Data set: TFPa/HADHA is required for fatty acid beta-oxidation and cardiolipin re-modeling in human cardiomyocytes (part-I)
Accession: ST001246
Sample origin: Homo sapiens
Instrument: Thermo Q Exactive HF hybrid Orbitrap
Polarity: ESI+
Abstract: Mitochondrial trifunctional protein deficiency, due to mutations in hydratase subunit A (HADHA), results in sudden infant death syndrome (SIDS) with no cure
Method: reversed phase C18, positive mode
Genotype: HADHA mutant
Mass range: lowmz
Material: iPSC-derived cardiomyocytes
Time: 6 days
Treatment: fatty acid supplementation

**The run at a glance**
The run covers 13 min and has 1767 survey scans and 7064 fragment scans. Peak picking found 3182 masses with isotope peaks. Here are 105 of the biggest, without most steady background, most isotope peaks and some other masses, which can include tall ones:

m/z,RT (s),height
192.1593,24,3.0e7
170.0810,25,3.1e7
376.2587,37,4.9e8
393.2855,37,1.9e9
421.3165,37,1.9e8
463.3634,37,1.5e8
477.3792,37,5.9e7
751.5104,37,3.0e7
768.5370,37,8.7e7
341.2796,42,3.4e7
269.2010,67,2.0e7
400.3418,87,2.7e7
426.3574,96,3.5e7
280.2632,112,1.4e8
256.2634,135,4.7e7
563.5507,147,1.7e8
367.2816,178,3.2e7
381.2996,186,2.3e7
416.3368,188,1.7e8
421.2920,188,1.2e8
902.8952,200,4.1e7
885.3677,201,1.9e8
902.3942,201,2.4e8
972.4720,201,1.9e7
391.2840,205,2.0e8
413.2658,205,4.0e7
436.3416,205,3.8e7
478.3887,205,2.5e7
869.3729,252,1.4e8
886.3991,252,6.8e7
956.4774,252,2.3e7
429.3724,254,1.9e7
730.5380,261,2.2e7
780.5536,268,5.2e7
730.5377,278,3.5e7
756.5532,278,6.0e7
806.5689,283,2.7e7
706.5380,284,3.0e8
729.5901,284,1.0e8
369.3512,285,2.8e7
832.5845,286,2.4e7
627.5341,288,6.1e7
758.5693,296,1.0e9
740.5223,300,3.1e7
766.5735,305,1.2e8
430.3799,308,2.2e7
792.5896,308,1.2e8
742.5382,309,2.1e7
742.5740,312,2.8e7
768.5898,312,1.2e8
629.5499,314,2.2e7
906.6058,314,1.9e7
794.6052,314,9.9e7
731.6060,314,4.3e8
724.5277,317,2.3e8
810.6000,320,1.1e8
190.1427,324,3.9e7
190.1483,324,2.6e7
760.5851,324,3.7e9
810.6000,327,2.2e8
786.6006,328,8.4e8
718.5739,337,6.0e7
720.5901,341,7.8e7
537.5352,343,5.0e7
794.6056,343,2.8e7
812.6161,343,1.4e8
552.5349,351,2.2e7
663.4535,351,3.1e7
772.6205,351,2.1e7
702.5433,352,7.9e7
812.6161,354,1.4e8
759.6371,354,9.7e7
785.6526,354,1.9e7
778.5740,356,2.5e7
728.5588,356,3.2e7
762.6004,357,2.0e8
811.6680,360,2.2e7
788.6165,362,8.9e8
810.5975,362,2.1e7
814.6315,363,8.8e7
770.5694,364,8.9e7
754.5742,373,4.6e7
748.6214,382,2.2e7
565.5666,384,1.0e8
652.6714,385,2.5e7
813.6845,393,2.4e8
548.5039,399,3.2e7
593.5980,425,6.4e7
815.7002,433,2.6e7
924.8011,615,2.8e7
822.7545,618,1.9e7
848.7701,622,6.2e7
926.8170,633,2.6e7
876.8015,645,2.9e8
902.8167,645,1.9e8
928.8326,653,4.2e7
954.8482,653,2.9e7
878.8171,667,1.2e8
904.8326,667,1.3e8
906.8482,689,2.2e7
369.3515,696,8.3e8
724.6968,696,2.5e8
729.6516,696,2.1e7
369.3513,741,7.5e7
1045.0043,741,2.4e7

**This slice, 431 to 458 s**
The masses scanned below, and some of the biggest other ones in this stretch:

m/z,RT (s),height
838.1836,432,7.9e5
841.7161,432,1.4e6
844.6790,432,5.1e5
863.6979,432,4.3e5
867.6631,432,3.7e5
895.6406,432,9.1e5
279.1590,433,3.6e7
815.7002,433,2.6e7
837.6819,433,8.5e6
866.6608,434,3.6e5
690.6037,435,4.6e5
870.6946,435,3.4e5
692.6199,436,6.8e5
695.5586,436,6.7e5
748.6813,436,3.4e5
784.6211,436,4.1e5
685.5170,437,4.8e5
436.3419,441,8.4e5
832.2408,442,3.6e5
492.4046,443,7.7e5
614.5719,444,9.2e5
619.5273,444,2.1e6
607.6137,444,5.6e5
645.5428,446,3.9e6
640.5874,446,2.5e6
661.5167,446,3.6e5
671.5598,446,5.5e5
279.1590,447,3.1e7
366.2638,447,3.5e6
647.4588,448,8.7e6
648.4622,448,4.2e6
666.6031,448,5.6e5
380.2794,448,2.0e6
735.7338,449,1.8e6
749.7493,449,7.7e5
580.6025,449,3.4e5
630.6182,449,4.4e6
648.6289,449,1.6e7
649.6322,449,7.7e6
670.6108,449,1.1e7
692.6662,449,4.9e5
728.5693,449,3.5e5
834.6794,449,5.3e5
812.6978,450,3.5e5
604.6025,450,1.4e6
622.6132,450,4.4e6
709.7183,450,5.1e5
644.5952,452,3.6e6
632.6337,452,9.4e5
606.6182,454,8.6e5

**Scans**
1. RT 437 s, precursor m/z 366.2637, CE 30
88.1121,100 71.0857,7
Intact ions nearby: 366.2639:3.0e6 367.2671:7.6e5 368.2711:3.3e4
Tentative composition C21H36NO4+.
Peak formulas, by exact mass:
71.0857 = C5H11+
88.1121 = C5H14N+

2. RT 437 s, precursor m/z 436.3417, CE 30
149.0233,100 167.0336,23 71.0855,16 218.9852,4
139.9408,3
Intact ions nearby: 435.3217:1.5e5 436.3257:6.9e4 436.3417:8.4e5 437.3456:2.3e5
C26H46NO4+; most likely C26H42O4 as [M+NH4]+. No structure assigned. Class: Benzene and substituted derivatives.
Possible structures for C26H42O4 [M+NH4]+ (probability):
Dinonyl phthalate, CCCCCCCCCOC(=O)c1ccccc1C(=O)OCCCCCCCCC 11%
Octyl decyl phthalate, CCCCCCCCCCOC(=O)c1ccccc1C(=O)OCCCCCCCC 5%
1-O-heptyl 2-O-undecyl benzene-1,2-dicarboxylate, CCCCCCCCCCCOC(=O)c1ccccc1C(=O)OCCCCCCC 4%
bis(2-ethylheptyl) benzene-1,2-dicarboxylate, CCCCCC(CC)COC(=O)c1ccccc1C(=O)OCC(CC)CCCCC 3%
something else 77%
Peak formulas, by exact mass:
71.0855 = C5H11+
149.0233 = C8H5O3+
167.0336 = C8H7O4+

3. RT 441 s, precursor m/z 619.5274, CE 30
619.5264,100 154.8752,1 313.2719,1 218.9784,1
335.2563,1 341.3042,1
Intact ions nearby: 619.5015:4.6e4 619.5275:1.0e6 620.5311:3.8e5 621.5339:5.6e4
The ion is C37H72NaO5+. This scan alone may not settle the call.

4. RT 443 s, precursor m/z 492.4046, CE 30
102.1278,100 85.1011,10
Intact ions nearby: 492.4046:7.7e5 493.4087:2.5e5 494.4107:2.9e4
Tentative composition C30H54NO4+.
Peak formulas, by exact mass:
85.1011 = C6H13+
102.1278 = C6H16N+

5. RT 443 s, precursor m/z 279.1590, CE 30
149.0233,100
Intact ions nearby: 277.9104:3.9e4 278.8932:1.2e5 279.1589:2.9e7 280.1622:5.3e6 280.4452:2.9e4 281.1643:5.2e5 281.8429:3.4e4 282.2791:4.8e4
Tentatively Dibutyl phthalate, CCCCOC(=O)c1ccccc1C(=O)OCCCC or a related isomer (C16H22O4, [M+H]+). Class: Benzene and substituted derivatives.
Possible structures for C16H22O4 [M+H]+ (probability):
Dibutyl phthalate, CCCCOC(=O)c1ccccc1C(=O)OCCCC 44%
Diisobutyl phthalate, CC(C)COC(=O)c1ccccc1C(=O)OCC(C)C 6%
Octyl hydrogen phthalate, CCCCCCCCOC(=O)c1ccccc1C(=O)O 4%
Butyl isobutyl phthalate, CCCCOC(=O)c1ccccc1C(=O)OCC(C)C 3%
something else 43%
Peak formulas, by exact mass:
149.0233 = C8H5O3+

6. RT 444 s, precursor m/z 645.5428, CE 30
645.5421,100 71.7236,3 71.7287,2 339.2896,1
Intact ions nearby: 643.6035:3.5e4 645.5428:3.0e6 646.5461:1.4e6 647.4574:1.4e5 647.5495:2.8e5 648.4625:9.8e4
The ion is C39H74NaO5+. Another ion of the same compound would help confirm this.

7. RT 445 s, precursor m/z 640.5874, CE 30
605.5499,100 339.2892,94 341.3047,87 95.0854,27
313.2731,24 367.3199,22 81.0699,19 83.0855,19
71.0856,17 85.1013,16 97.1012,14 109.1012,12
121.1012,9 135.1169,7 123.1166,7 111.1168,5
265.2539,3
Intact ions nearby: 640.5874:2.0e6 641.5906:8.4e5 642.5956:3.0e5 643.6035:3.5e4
Appears at about the same time as scan 6, and the two masses fit one molecule, C39H74O5, as [M+Na]+ there and [M+NH4]+ here. diacylglycerol; DG 18:0_18:1; C39H74O5; [M+NH4]+. Double-bond positions are not determined.
Peak formulas, by exact mass:
71.0856 = C5H11+
81.0699 = C6H9+
83.0855 = C6H11+
85.1013 = C6H13+
95.0854 = C7H11+
97.1012 = C7H13+
109.1012 = C8H13+
111.1168 = C8H15+
121.1012 = C9H13+
123.1166 = C9H15+
135.1169 = C10H15+
313.2731 = C19H37O3+
339.2892 = C21H39O3+
341.3047 = C21H41O3+
367.3199 = C23H43O3+
605.5499 = C39H73O4+ (loss of H2O + NH3)

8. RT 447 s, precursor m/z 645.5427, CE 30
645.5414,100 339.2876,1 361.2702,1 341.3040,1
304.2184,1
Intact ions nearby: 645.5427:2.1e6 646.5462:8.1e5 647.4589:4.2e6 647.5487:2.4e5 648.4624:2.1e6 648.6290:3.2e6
Elutes with scan 7, and the two masses fit one molecule, C39H74O5, as [M+NH4]+ there and [M+Na]+ here. That would make the ion C39H74NaO5+.
Peak formulas, by exact mass:
339.2876 = C19H40NaO3+
341.3040 = C21H41O3+
361.2702 = C21H38NaO3+
645.5414 = precursor

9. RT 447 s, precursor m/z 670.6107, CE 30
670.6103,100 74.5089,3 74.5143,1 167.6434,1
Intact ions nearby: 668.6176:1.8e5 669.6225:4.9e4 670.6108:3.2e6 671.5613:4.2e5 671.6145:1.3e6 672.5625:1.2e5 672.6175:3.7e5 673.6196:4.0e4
The ion is C42H81NNaO3+. Another ion of the same compound would help confirm this.

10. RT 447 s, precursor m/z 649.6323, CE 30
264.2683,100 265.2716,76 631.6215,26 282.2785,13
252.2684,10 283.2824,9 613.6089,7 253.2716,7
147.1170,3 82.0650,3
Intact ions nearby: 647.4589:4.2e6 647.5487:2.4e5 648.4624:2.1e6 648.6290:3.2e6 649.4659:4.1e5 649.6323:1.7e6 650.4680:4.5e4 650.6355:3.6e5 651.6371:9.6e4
Tentatively the lipid Cer 42:2;O2 (C42H81NO3, [M+H]+). The selected precursor is its M+1 isotope peak.

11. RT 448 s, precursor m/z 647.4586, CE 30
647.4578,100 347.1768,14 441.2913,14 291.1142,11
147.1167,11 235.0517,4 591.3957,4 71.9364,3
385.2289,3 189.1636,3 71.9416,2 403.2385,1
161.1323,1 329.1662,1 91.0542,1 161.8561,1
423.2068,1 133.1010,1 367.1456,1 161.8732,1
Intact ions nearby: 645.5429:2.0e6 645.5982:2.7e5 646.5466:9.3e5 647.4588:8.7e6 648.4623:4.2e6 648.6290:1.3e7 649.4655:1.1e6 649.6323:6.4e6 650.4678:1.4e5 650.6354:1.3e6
[M+H]+ of C42H63O3P; best candidate, uncertain: Irgafos 168, CC(C)(C)c1ccc(OP(Oc2ccc(C(C)(C)C)cc2C(C)(C)C)Oc2ccc(C(C)(C)C)cc2C(C)(C)C)c(C(C)(C)C)c1. Class: Benzene and substituted derivatives.
Possible structures for C42H63O3P [M+H]+ (probability):
Irgafos 168, CC(C)(C)c1ccc(OP(Oc2ccc(C(C)(C)C)cc2C(C)(C)C)Oc2ccc(C(C)(C)C)cc2C(C)(C)C)c(C(C)(C)C)c1 62%
tris(3,5-ditert-butylphenyl) phosphite, CC(C)(C)c1cc(OP(Oc2cc(C(C)(C)C)cc(C(C)(C)C)c2)Oc2cc(C(C)(C)C)cc(C(C)(C)C)c2)cc(C(C)(C)C)c1 4%
something else 34%
Peak formulas, by exact mass:
91.0542 = C7H7+
133.1010 = C10H13+
147.1167 = C11H15+
161.1323 = C12H17+
189.1636 = C14H21+
235.0517 = C12H12O3P+
291.1142 = C16H20O3P+
347.1768 = C20H28O3P+
367.1456 = C22H24O3P+
403.2385 = C24H36O3P+
591.3957 = C38H56O3P+ (loss of C4H8)
647.4578 = precursor

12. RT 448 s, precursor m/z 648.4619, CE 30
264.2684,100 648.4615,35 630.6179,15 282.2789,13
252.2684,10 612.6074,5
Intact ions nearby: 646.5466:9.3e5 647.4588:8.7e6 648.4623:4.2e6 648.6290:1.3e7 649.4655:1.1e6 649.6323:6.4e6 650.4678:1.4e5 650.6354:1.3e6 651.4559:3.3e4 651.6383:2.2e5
The ion is C42H64O3P+. The selected precursor is its M+1 isotope peak. The spectrum may be mixed.

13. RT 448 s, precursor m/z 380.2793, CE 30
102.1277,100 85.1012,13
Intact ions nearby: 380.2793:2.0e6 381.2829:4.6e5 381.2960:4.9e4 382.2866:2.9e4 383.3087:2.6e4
Tentative composition C22H38NO4+.
Peak formulas, by exact mass:
85.1012 = C6H13+
102.1277 = C6H16N+

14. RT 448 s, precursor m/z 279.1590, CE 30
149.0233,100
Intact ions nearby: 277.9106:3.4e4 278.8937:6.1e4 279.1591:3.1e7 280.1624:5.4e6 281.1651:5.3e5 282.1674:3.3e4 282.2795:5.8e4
Tentatively Dibutyl phthalate, CCCCOC(=O)c1ccccc1C(=O)OCCCC or a related isomer (C16H22O4, [M+H]+). Class: Benzene and substituted derivatives.
Possible structures for C16H22O4 [M+H]+ (probability):
Dibutyl phthalate, CCCCOC(=O)c1ccccc1C(=O)OCCCC 44%
Diisobutyl phthalate, CC(C)COC(=O)c1ccccc1C(=O)OCC(C)C 6%
Octyl hydrogen phthalate, CCCCCCCCOC(=O)c1ccccc1C(=O)O 5%
MEHP, CCCCC(CC)COC(=O)c1ccccc1C(=O)O 4%
something else 41%
Peak formulas, by exact mass:
149.0233 = C8H5O3+

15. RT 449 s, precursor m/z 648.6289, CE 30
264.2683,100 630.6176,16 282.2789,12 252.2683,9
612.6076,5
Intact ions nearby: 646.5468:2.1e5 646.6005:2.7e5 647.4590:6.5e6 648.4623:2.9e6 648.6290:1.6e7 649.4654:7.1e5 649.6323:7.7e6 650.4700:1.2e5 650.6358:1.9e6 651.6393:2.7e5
[M+H]+ of Cer 18:1;O2/24:1, C42H81NO3 (rule-based lipid annotation).
Peak formulas, by exact mass:
252.2683 = C17H34N+
264.2683 = C18H34N+
282.2789 = C18H36NO+
612.6076 = C42H78NO+ (loss of 2 H2O)
630.6176 = C42H80NO2+ (loss of H2O)

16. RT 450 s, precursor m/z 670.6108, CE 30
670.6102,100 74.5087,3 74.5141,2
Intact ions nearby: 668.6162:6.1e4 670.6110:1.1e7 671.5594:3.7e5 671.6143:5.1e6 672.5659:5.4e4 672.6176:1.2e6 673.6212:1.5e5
Comes out with scan 15, and together they fit one molecule, C42H81NO3, as [M+H]+ there and [M+Na]+ here. That would make the ion C42H81NNaO3+.

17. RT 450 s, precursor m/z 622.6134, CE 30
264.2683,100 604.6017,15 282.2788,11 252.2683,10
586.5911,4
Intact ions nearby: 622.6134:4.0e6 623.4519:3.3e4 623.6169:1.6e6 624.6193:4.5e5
[M+H]+ of Cer 18:1;O2/22:0, C40H79NO3 (rule-based lipid annotation).
Peak formulas, by exact mass:
252.2683 = C17H34N+
264.2683 = C18H34N+
282.2788 = C18H36NO+
604.6017 = C40H78NO2+ (loss of H2O)

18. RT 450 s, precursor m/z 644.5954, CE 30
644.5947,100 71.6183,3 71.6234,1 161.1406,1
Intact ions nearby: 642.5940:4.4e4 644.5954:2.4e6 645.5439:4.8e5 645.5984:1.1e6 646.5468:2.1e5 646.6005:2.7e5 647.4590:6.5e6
Comes out with scan 17, and the two masses fit one molecule, C40H79NO3, as [M+H]+ there and [M+Na]+ here. The ion is then C40H79NNaO3+.

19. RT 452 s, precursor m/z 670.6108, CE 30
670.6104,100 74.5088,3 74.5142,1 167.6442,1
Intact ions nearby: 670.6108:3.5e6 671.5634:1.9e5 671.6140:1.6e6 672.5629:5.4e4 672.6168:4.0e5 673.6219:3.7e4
Elutes with scan 15, and the two masses fit one molecule, C42H81NO3, as [M+H]+ there and [M+Na]+ here. The ion is then C42H81NNaO3+.

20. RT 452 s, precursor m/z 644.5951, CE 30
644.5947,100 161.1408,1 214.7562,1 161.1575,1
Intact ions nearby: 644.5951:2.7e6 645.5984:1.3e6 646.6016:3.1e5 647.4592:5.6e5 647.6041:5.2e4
Comes out with scan 17, and together they fit one molecule, C40H79NO3, as [M+H]+ there and [M+Na]+ here. So this ion is probably C40H79NNaO3+.

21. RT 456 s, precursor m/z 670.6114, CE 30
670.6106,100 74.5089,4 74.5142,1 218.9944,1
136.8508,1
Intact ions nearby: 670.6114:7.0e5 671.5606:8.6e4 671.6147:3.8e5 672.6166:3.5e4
Elutes with scan 15, and together they fit one molecule, C42H81NO3, as [M+H]+ there and [M+Na]+ here. That would make the ion C42H81NNaO3+.

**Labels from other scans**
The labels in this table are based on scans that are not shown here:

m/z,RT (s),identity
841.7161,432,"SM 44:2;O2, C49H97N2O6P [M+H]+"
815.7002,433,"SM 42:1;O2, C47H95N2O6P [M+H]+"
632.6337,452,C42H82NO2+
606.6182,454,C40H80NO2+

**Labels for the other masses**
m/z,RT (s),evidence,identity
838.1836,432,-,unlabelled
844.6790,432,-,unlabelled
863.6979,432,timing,probably [M+Na]+ of the molecule that gives 841.7161 (SM 44:2;O2)
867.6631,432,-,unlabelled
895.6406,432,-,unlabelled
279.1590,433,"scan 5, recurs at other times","tentatively Dibutyl phthalate or an isomer, C16H22O4 [M+H]+, usually a lab contaminant (perhaps background, or a peak's tail)"
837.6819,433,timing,probably [M+Na]+ of the molecule that gives 815.7002 (SM 42:1;O2)
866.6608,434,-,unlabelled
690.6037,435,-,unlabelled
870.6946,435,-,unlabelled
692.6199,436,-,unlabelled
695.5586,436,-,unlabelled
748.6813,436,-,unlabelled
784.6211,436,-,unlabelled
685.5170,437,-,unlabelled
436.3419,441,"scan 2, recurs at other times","probably C26H42O4 [M+NH4]+ (perhaps background, or a peak's tail)"
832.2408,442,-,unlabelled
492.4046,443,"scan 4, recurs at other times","tentatively C30H54NO4+ (perhaps background, or a peak's tail)"
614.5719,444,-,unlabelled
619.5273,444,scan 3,probably C37H72NaO5+
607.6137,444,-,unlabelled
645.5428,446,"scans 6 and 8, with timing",probably [M+Na]+ of the molecule that gives 640.5874 (DG 18:0_18:1)
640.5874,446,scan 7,"DG 18:0_18:1, C39H74O5 [M+NH4]+"
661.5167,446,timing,probably [M+K]+ of the molecule that gives 640.5874 (DG 18:0_18:1)
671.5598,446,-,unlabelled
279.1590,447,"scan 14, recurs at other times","tentatively Dibutyl phthalate or an isomer, C16H22O4 [M+H]+, usually a lab contaminant (perhaps background, or a peak's tail)"
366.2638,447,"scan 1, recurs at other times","tentatively C21H36NO4+ (perhaps background, or a peak's tail)"
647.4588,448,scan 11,"tentatively Irgafos 168, C42H63O3P [M+H]+, usually a lab contaminant"
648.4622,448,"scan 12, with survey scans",probably an isotope peak of 647.4588
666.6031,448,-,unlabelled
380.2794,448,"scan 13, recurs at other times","tentatively C22H38NO4+ (perhaps background, or a peak's tail)"
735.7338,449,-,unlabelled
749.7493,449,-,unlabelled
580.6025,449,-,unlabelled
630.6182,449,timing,probably [M+H-H2O]+ of the molecule that gives 648.6289 (Cer 18:1;O2/24:1)
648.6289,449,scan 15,"Cer 18:1;O2/24:1, C42H81NO3 [M+H]+"
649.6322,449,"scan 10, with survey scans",probably an isotope peak of 648.6289
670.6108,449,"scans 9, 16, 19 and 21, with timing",probably [M+Na]+ of the molecule that gives 648.6289 (Cer 18:1;O2/24:1)
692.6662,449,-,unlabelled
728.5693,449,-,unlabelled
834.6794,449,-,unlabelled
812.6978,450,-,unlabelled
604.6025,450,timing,probably [M+H-H2O]+ of the molecule that gives 622.6132 (Cer 18:1;O2/22:0)
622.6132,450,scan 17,"Cer 18:1;O2/22:0, C40H79NO3 [M+H]+"
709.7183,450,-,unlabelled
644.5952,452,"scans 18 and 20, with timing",probably [M+Na]+ of the molecule that gives 622.6132 (Cer 18:1;O2/22:0)

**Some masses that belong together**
- At 432 s, 2 masses probably come from one molecule, SM 44:2;O2 (C49H97N2O6P): 841.7161 [M+H]+ and 863.6979 [M+Na]+.
- At 433 s, 2 masses probably come from one molecule, SM 42:1;O2 (C47H95N2O6P): 815.7002 [M+H]+ and 837.6819 [M+Na]+.
- At 446 s, 3 masses probably come from one molecule, DG 18:0_18:1 (C39H74O5): 640.5874 [M+NH4]+, 645.5428 [M+Na]+ and 661.5167 [M+K]+.
- At 449 s, 3 masses probably come from one molecule, Cer 18:1;O2/24:1 (C42H81NO3): 648.6289 [M+H]+, 670.6108 [M+Na]+ and 630.6182 [M+H-H2O]+.
- At 450 s, 3 masses probably come from one molecule, Cer 18:1;O2/22:0 (C40H79NO3): 622.6132 [M+H]+, 644.5952 [M+Na]+ and 604.6025 [M+H-H2O]+.